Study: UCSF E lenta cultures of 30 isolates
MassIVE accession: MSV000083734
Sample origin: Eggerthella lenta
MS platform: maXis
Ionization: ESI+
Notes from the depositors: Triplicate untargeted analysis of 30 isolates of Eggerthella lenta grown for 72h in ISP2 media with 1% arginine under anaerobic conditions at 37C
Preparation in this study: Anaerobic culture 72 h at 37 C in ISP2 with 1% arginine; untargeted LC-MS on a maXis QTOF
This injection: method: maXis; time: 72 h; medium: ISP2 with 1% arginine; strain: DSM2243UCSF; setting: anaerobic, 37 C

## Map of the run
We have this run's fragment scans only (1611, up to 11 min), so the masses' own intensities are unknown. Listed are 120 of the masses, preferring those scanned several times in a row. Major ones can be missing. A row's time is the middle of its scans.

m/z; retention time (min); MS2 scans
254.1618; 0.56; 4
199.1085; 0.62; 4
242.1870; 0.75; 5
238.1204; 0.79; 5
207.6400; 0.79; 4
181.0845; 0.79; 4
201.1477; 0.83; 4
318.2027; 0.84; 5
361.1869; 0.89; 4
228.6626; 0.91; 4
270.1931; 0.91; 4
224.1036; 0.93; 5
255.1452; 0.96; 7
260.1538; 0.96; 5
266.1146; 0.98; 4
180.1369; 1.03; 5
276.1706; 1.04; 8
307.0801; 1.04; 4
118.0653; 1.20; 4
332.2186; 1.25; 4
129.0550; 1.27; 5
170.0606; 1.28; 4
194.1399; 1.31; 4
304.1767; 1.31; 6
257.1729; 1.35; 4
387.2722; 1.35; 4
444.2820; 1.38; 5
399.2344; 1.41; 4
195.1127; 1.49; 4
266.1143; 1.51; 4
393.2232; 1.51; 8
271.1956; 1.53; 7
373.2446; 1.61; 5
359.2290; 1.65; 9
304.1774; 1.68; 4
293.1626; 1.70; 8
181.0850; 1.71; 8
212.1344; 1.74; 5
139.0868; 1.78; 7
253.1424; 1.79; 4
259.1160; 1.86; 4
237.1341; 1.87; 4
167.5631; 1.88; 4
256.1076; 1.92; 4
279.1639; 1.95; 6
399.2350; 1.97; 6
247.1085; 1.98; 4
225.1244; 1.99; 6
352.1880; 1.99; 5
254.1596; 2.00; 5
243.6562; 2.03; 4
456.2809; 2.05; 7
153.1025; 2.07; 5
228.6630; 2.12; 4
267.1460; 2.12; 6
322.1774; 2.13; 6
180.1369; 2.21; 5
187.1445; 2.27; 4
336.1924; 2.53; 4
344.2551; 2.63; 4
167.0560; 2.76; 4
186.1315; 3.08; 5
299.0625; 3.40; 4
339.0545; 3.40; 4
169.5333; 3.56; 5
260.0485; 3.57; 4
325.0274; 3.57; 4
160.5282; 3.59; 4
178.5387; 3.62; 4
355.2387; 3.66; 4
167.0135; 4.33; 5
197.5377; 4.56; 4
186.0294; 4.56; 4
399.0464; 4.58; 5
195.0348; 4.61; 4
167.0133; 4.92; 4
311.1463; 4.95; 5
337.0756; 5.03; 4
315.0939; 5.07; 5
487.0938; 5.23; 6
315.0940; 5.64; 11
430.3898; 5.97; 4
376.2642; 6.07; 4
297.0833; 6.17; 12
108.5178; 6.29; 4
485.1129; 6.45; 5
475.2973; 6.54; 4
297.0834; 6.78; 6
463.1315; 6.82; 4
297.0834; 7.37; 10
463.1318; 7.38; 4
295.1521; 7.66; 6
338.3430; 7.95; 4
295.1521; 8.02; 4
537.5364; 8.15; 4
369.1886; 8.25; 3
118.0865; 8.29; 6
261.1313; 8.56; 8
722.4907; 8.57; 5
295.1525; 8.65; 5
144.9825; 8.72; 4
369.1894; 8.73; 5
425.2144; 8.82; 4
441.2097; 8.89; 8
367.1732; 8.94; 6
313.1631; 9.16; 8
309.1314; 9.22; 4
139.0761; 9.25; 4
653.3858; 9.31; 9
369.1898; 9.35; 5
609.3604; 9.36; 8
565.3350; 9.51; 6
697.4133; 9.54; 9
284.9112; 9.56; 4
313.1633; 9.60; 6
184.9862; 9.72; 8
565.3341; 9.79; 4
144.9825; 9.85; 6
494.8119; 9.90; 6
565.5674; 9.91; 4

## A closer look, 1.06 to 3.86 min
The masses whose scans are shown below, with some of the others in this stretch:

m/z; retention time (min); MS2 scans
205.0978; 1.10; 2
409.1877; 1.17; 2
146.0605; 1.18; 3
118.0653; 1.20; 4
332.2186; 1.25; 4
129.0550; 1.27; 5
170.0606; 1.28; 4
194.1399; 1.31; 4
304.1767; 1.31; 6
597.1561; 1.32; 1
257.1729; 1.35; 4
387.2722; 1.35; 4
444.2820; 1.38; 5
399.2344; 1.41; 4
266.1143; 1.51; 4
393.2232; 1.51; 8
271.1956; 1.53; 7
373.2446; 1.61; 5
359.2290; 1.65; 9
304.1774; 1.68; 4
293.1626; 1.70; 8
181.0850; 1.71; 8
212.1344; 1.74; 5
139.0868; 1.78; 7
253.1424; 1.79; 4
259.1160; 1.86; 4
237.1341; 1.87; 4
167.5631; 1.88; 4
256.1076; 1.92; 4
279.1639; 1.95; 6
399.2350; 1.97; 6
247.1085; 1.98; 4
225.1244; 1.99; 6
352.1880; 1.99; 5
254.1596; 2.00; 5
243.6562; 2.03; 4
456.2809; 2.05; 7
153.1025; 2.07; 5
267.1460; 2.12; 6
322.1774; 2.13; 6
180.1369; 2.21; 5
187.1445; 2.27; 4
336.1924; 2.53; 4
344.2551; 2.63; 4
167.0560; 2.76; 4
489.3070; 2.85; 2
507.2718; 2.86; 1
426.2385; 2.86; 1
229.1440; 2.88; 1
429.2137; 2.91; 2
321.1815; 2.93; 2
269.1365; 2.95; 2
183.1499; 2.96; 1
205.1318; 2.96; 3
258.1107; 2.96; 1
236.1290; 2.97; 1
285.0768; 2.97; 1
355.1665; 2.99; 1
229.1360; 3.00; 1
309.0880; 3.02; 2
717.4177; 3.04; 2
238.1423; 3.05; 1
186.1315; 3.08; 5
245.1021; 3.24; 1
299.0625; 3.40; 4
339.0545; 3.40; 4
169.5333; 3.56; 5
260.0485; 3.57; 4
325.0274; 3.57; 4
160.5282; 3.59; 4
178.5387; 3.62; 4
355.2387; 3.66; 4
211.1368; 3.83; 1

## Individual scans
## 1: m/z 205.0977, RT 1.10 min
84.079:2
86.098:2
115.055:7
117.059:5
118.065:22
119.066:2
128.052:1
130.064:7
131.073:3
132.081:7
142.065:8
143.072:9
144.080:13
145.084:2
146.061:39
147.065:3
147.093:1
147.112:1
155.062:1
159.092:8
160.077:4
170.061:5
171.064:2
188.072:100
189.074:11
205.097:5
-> Fragment formulas: 188.072 C11H10NO2+, 159.092 C10H11N2+, 146.061 C9H8NO+, 142.065 C10H8N+, 118.065 C8H8N+, 115.055 C9H7+. C11H12N2O2, seen as [M+H]+. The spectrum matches Tryptophan, NC(Cc1c[nH]c2ccccc12)C(=O)O (MSI level 2). The spectrum does not separate it from O=C(O)CNCc1c[nH]c2ccccc12.

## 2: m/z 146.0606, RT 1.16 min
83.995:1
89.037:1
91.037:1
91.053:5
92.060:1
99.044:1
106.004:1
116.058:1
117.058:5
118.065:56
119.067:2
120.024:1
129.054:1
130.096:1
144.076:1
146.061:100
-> Composition C9H8NO+; not identified further. Possibly formed in the source.

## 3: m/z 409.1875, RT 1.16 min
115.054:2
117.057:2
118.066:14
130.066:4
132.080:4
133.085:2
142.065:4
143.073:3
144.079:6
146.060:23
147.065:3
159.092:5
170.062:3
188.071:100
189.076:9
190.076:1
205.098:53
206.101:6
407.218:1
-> Elutes with scan 1, and together they fit one molecule, C11H12N2O2, as [M+H]+ there and [2M+H]+ here. That would make the ion C22H25N4O4+.

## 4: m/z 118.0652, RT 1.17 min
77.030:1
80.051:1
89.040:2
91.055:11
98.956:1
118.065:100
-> Assigned product ions: 91.055 C7H7+, 89.040 C7H5+, 80.051 C5H6N+. Composition C8H8N+; not identified further.

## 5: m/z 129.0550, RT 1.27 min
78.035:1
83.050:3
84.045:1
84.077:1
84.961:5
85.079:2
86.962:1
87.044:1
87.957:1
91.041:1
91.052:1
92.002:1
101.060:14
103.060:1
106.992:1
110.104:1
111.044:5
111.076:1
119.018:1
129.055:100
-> Composition C6H9O3+; not identified further.

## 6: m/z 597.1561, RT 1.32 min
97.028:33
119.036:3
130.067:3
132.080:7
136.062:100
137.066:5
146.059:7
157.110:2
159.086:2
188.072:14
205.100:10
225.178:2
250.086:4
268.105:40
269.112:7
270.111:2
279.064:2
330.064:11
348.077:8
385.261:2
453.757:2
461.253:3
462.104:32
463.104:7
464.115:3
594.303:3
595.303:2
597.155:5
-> Fragments: 188.072 C11H10NO2+, 136.062 C5H6N5+, 97.028 C5H5O2+. C20H26N10O10P+; most likely C20H25N10O10P as [M+H]+. No structure assigned. Likely class: Purine nucleotides.
Possible structures for C20H25N10O10P [M+H]+ (probability):
Nc1ncnc2c1ncn2C1OC(COP(=O)(O)OC2C(CO)OC(n3cnc4c(N)ncnc43)C2O)C(O)C1O 0.46
Nc1ncnc2c1ncn2C1OC(COP(=O)(O)OC2C(O)C(CO)OC2n2cnc3c(N)ncnc32)C(O)C1O 0.18
Nc1ncnc2c1ncn2C1OC(COP(=O)(O)OCC2OC(n3cnc4c(N)ncnc43)C(O)C2O)C(O)C1O 0.03
Nc1ncnc2c1ncn2C1OC(CO)C(OP(=O)(O)OC2C(CO)OC(n3cnc4c(N)ncnc43)C2O)C1O 0.03
not listed 0.30

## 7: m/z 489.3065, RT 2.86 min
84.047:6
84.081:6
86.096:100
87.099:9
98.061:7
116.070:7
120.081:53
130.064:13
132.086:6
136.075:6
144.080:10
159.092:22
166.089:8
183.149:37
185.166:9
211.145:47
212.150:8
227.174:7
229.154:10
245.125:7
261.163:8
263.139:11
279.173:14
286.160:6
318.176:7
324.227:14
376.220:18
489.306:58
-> Assigned ions: 120.081 C8H10N+, 86.096 C5H12N+. C26H41N4O5+; most likely C26H40N4O5 as [M+H]+. No structure assigned. Likely class: Polypeptides.

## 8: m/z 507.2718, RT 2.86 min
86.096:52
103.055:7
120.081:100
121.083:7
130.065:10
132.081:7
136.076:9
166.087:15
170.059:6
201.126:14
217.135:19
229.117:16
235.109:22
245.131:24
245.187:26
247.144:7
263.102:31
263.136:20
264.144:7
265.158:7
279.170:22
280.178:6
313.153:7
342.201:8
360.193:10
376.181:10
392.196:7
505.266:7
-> Small ions: 136.076 C8H10NO+, 130.065 C9H8N+, 120.081 C8H10N+, 103.055 C8H7+, 86.096 C5H12N+. No formula scored well. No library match.

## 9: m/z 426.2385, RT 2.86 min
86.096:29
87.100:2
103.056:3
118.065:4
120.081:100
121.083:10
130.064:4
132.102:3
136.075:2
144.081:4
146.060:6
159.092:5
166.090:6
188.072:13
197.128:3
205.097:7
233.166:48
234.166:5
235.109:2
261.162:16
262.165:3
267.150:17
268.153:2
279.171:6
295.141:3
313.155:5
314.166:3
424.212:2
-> Fragments: 267.150 C17H19N2O+, 261.162 C15H21N2O2+, 233.166 C14H21N2O+, 188.072 C11H10NO2+, 120.081 C8H10N+, 86.096 C5H12N+. C24H32N3O4+; most likely C24H31N3O4 as [M+H]+. No structure assigned. Likely class: Polypeptides.
Possible structures for C24H31N3O4 [M+H]+ (probability):
Phe-Leu-Phe, CC(C)CC(NC(=O)C(N)Cc1ccccc1)C(=O)NC(Cc1ccccc1)C(=O)O 0.25
Leu-Phe-Phe, CC(C)CC(N)C(=O)NC(Cc1ccccc1)C(=O)NC(Cc1ccccc1)C(=O)O 0.14
Phe-Phe-Leu, CC(C)CC(NC(=O)C(Cc1ccccc1)NC(=O)C(N)Cc1ccccc1)C(=O)O 0.04
Phe-Ile-Phe, CCC(C)C(NC(=O)C(N)Cc1ccccc1)C(=O)NC(Cc1ccccc1)C(=O)O 0.03
not listed 0.54

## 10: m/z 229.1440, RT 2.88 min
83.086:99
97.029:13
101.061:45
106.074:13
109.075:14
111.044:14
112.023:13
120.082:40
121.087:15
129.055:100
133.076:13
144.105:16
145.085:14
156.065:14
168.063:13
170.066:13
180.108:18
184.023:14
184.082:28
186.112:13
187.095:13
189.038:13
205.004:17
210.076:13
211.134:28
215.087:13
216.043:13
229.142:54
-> Neutral losses: H2O to 211.134, C6H10O4 to 83.086. Small ions: 133.076 C8H9N2+, 97.029 C5H5O2+, 83.086 C6H11+. No formula scored well. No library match.

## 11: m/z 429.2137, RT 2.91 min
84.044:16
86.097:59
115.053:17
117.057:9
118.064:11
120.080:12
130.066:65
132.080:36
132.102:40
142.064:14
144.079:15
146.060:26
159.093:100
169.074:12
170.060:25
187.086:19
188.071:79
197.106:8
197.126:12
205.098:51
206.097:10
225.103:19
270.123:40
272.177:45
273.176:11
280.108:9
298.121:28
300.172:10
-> Fragments: 188.071 C11H10NO2+, 159.093 C10H11N2+, 130.066 C9H8N+, 86.097 C5H12N+. C22H29N4O5+; most likely C22H28N4O5 as [M+H]+. No structure assigned.

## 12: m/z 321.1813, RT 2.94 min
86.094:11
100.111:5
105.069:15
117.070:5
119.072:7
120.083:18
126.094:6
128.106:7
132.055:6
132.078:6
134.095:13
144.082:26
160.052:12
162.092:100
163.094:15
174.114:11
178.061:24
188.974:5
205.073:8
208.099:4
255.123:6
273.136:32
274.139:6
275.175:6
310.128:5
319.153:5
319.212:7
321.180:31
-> C17H25N2O4+; most likely C17H24N2O4 as [M+H]+. No structure assigned. A better scan would help confirm this.

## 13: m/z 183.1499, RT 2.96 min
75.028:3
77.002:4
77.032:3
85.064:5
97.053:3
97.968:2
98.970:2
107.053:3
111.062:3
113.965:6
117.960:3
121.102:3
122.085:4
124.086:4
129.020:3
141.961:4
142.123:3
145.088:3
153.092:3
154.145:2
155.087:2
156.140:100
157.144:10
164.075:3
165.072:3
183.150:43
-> Composition C10H19N2O+; not identified further. A better scan would help confirm this. Much of the strong signal is not assigned to this ion.

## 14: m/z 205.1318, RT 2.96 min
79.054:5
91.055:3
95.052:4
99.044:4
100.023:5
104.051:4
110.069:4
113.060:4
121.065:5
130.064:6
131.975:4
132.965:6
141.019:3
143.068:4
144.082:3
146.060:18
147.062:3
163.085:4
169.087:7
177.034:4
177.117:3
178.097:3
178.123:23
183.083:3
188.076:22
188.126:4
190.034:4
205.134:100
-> Neutral losses: C3H6 to 163.085. Small ions: 79.054 C6H7+. No formula scored well. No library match.

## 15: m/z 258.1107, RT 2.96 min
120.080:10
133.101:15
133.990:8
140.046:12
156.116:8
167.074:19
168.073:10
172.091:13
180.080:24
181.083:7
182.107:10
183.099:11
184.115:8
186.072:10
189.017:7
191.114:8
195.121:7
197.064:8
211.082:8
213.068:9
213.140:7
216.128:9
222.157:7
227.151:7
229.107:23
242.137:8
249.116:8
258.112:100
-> Best ion formula, uncertain: C13H17NNaO3+. This ion alone may not settle the call.

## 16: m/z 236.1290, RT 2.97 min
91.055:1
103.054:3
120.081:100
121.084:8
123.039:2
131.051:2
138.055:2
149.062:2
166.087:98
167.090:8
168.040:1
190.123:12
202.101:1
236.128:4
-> The precursor loses CH2O2 (formic acid (or H2O + CO)) to 190.123. Characteristic ions: 120.081 phenylalanine immonium. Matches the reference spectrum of Phe-C4:0. Formula C13H17NO3, ion [M+H]+, structure CCCC(=O)NC(Cc1ccccc1)C(=O)O.

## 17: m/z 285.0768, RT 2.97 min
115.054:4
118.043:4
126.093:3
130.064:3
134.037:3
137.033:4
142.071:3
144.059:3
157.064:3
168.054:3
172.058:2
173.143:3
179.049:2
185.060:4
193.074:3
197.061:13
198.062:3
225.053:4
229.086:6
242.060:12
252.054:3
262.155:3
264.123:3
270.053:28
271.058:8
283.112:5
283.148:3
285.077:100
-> Fragments: 229.086 C14H13O3+, 197.061 C13H9O2+. C16H13O5+; most likely C16H12O5 as [M+H]+. No structure assigned.

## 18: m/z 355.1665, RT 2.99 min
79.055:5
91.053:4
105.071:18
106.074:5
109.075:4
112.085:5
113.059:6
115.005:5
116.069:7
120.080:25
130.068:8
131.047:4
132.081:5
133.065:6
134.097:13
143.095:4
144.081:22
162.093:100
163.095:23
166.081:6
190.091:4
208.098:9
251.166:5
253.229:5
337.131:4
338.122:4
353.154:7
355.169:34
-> Fragments: 208.098 C11H14NO3+, 144.081 C10H10N+, 134.097 C9H12N+, 120.080 C8H10N+. C20H23N2O4+; most likely C20H22N2O4 as [M+H]+. No structure assigned.

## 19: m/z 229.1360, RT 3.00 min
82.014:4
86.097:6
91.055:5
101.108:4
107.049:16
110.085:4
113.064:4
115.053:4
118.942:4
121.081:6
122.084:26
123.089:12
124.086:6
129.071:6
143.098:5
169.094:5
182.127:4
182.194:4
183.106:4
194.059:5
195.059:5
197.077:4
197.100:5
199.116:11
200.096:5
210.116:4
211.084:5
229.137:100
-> Small ions: 101.108 C5H13N2+, 91.055 C7H7+, 86.097 C5H12N+. No formula scored well. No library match.

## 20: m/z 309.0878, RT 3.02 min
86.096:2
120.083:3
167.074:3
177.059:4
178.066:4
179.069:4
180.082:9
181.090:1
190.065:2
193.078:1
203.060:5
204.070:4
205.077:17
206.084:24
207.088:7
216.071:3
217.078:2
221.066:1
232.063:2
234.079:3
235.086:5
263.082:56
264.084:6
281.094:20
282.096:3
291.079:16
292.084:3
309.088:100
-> Neutral losses: CO to 281.094, CH2O2 to 263.082. [M+H]+ of C17H12N2O4; best candidate, uncertain: Flazin, O=C(O)c1cc2c([nH]c3ccccc32)c(-c2ccc(CO)o2)n1.
Possible structures for C17H12N2O4 [M+H]+ (probability):
Flazin, O=C(O)c1cc2c([nH]c3ccccc32)c(-c2ccc(CO)o2)n1 0.52
O=C1c2ncccc2-c2[nH]c(=O)c3cc(CO)c(CO)cc3c21 0.03
not listed 0.45

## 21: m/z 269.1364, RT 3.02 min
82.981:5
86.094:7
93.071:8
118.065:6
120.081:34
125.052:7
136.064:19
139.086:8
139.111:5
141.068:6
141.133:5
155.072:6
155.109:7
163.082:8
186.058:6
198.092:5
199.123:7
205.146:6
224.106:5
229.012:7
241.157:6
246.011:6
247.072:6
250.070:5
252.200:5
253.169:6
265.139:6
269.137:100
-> Small ions: 120.081 C8H10N+, 118.065 C8H8N+. No formula scored well. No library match.

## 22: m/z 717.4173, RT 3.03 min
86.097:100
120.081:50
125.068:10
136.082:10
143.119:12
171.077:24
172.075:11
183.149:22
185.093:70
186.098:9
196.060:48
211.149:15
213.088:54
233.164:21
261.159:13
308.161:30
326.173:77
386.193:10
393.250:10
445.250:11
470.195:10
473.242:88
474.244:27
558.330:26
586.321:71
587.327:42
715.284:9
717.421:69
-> Assigned product ions: 586.321 C30H44N5O7+, 473.242 C24H33N4O6+, 185.093 C8H13N2O3+, 86.097 C5H12N+. C36H57N6O9+; most likely C36H56N6O9 as [M+H]+. No structure assigned.

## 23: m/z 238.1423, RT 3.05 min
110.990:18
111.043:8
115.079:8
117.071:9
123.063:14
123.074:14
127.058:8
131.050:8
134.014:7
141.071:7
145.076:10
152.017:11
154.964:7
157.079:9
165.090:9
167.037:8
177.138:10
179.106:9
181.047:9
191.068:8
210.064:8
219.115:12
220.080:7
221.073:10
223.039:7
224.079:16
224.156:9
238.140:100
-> Composition C11H21NNaO3+; not identified further. This ion alone may not settle the call.

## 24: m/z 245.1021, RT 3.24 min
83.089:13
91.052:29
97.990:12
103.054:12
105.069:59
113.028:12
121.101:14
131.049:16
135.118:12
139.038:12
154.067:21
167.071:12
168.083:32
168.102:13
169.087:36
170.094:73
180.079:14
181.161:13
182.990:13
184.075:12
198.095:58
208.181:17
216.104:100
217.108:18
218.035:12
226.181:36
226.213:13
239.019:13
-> Small ions: 169.087 C9H13O3+. No formula scored well. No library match.

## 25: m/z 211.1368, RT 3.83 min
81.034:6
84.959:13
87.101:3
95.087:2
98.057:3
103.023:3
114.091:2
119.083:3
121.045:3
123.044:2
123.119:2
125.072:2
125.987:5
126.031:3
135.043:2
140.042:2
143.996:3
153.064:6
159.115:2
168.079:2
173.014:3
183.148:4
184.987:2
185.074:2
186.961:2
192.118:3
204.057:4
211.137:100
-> No formula scored well. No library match.

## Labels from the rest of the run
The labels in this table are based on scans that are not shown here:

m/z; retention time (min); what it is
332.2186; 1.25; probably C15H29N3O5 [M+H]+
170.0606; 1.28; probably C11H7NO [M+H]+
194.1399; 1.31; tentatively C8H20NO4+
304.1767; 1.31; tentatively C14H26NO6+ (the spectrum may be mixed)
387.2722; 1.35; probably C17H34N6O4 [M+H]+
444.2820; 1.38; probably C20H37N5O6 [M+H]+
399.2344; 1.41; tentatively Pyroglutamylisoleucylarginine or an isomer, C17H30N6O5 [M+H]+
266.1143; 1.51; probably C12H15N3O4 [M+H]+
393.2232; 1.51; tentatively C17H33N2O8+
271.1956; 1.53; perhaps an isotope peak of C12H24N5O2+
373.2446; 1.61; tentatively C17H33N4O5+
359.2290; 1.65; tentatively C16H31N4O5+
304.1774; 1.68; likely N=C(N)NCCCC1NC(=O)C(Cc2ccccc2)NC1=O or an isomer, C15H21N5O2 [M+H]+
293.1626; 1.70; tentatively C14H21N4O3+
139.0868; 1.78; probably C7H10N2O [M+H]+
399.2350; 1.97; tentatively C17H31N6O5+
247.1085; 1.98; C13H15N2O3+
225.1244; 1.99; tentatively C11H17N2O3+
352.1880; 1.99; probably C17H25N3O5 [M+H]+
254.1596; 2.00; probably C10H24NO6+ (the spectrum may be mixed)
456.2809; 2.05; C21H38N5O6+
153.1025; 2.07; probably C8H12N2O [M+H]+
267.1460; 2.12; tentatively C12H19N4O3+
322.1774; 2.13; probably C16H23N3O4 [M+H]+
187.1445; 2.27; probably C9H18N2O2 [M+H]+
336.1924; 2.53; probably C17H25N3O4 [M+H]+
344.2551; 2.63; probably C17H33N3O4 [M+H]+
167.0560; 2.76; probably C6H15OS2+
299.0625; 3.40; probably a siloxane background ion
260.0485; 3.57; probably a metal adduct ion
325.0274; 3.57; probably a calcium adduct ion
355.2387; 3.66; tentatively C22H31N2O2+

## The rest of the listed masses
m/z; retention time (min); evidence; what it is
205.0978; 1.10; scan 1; putatively Tryptophan or an isomer, C11H12N2O2 [M+H]+
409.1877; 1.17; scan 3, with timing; probably [2M+H]+ of the molecule that gives 205.0978 (putatively Tryptophan or an isomer)
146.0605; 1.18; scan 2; probably C9H8NO+
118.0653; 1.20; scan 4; C8H8N+
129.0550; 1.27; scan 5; C6H9O3+
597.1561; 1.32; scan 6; probably C20H25N10O10P [M+H]+
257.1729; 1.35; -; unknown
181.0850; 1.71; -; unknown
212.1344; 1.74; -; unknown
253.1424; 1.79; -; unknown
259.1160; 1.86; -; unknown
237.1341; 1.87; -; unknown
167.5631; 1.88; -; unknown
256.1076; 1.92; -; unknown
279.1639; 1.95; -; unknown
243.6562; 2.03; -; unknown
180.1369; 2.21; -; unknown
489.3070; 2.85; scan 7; probably C26H40N4O5 [M+H]+
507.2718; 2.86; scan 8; unknown
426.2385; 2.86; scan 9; probably C24H31N3O4 [M+H]+
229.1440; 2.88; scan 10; unknown
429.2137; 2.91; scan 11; probably C22H28N4O5 [M+H]+
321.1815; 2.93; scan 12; probably C17H24N2O4 [M+H]+
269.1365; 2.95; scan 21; unknown
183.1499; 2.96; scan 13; probably C10H19N2O+ (the spectrum may be mixed)
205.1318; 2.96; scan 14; unknown
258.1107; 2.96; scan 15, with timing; probably [M+Na]+ of the molecule that gives 236.1290 (putatively Phe-C4:0)
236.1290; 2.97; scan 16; putatively Phe-C4:0, C13H17NO3 [M+H]+
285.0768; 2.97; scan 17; probably C16H12O5 [M+H]+
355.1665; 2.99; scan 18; probably C20H22N2O4 [M+H]+
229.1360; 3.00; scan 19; unknown
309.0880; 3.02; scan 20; tentatively Flazin, C17H12N2O4 [M+H]+
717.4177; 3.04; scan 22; probably C36H56N6O9 [M+H]+
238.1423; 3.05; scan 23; probably C11H21NNaO3+
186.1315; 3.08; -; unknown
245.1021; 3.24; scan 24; unknown
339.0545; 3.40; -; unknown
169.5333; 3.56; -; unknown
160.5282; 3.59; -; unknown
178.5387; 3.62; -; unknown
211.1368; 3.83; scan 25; unknown

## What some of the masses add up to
- At 1.10 min, 2 masses probably come from one molecule, putatively Tryptophan or an isomer (C11H12N2O2): 205.0978 [M+H]+ and 409.1877 [2M+H]+.
- At 2.97 min, 2 masses probably come from one molecule, putatively Phe-C4:0 (C13H17NO3): 236.1290 [M+H]+ and 258.1107 [M+Na]+.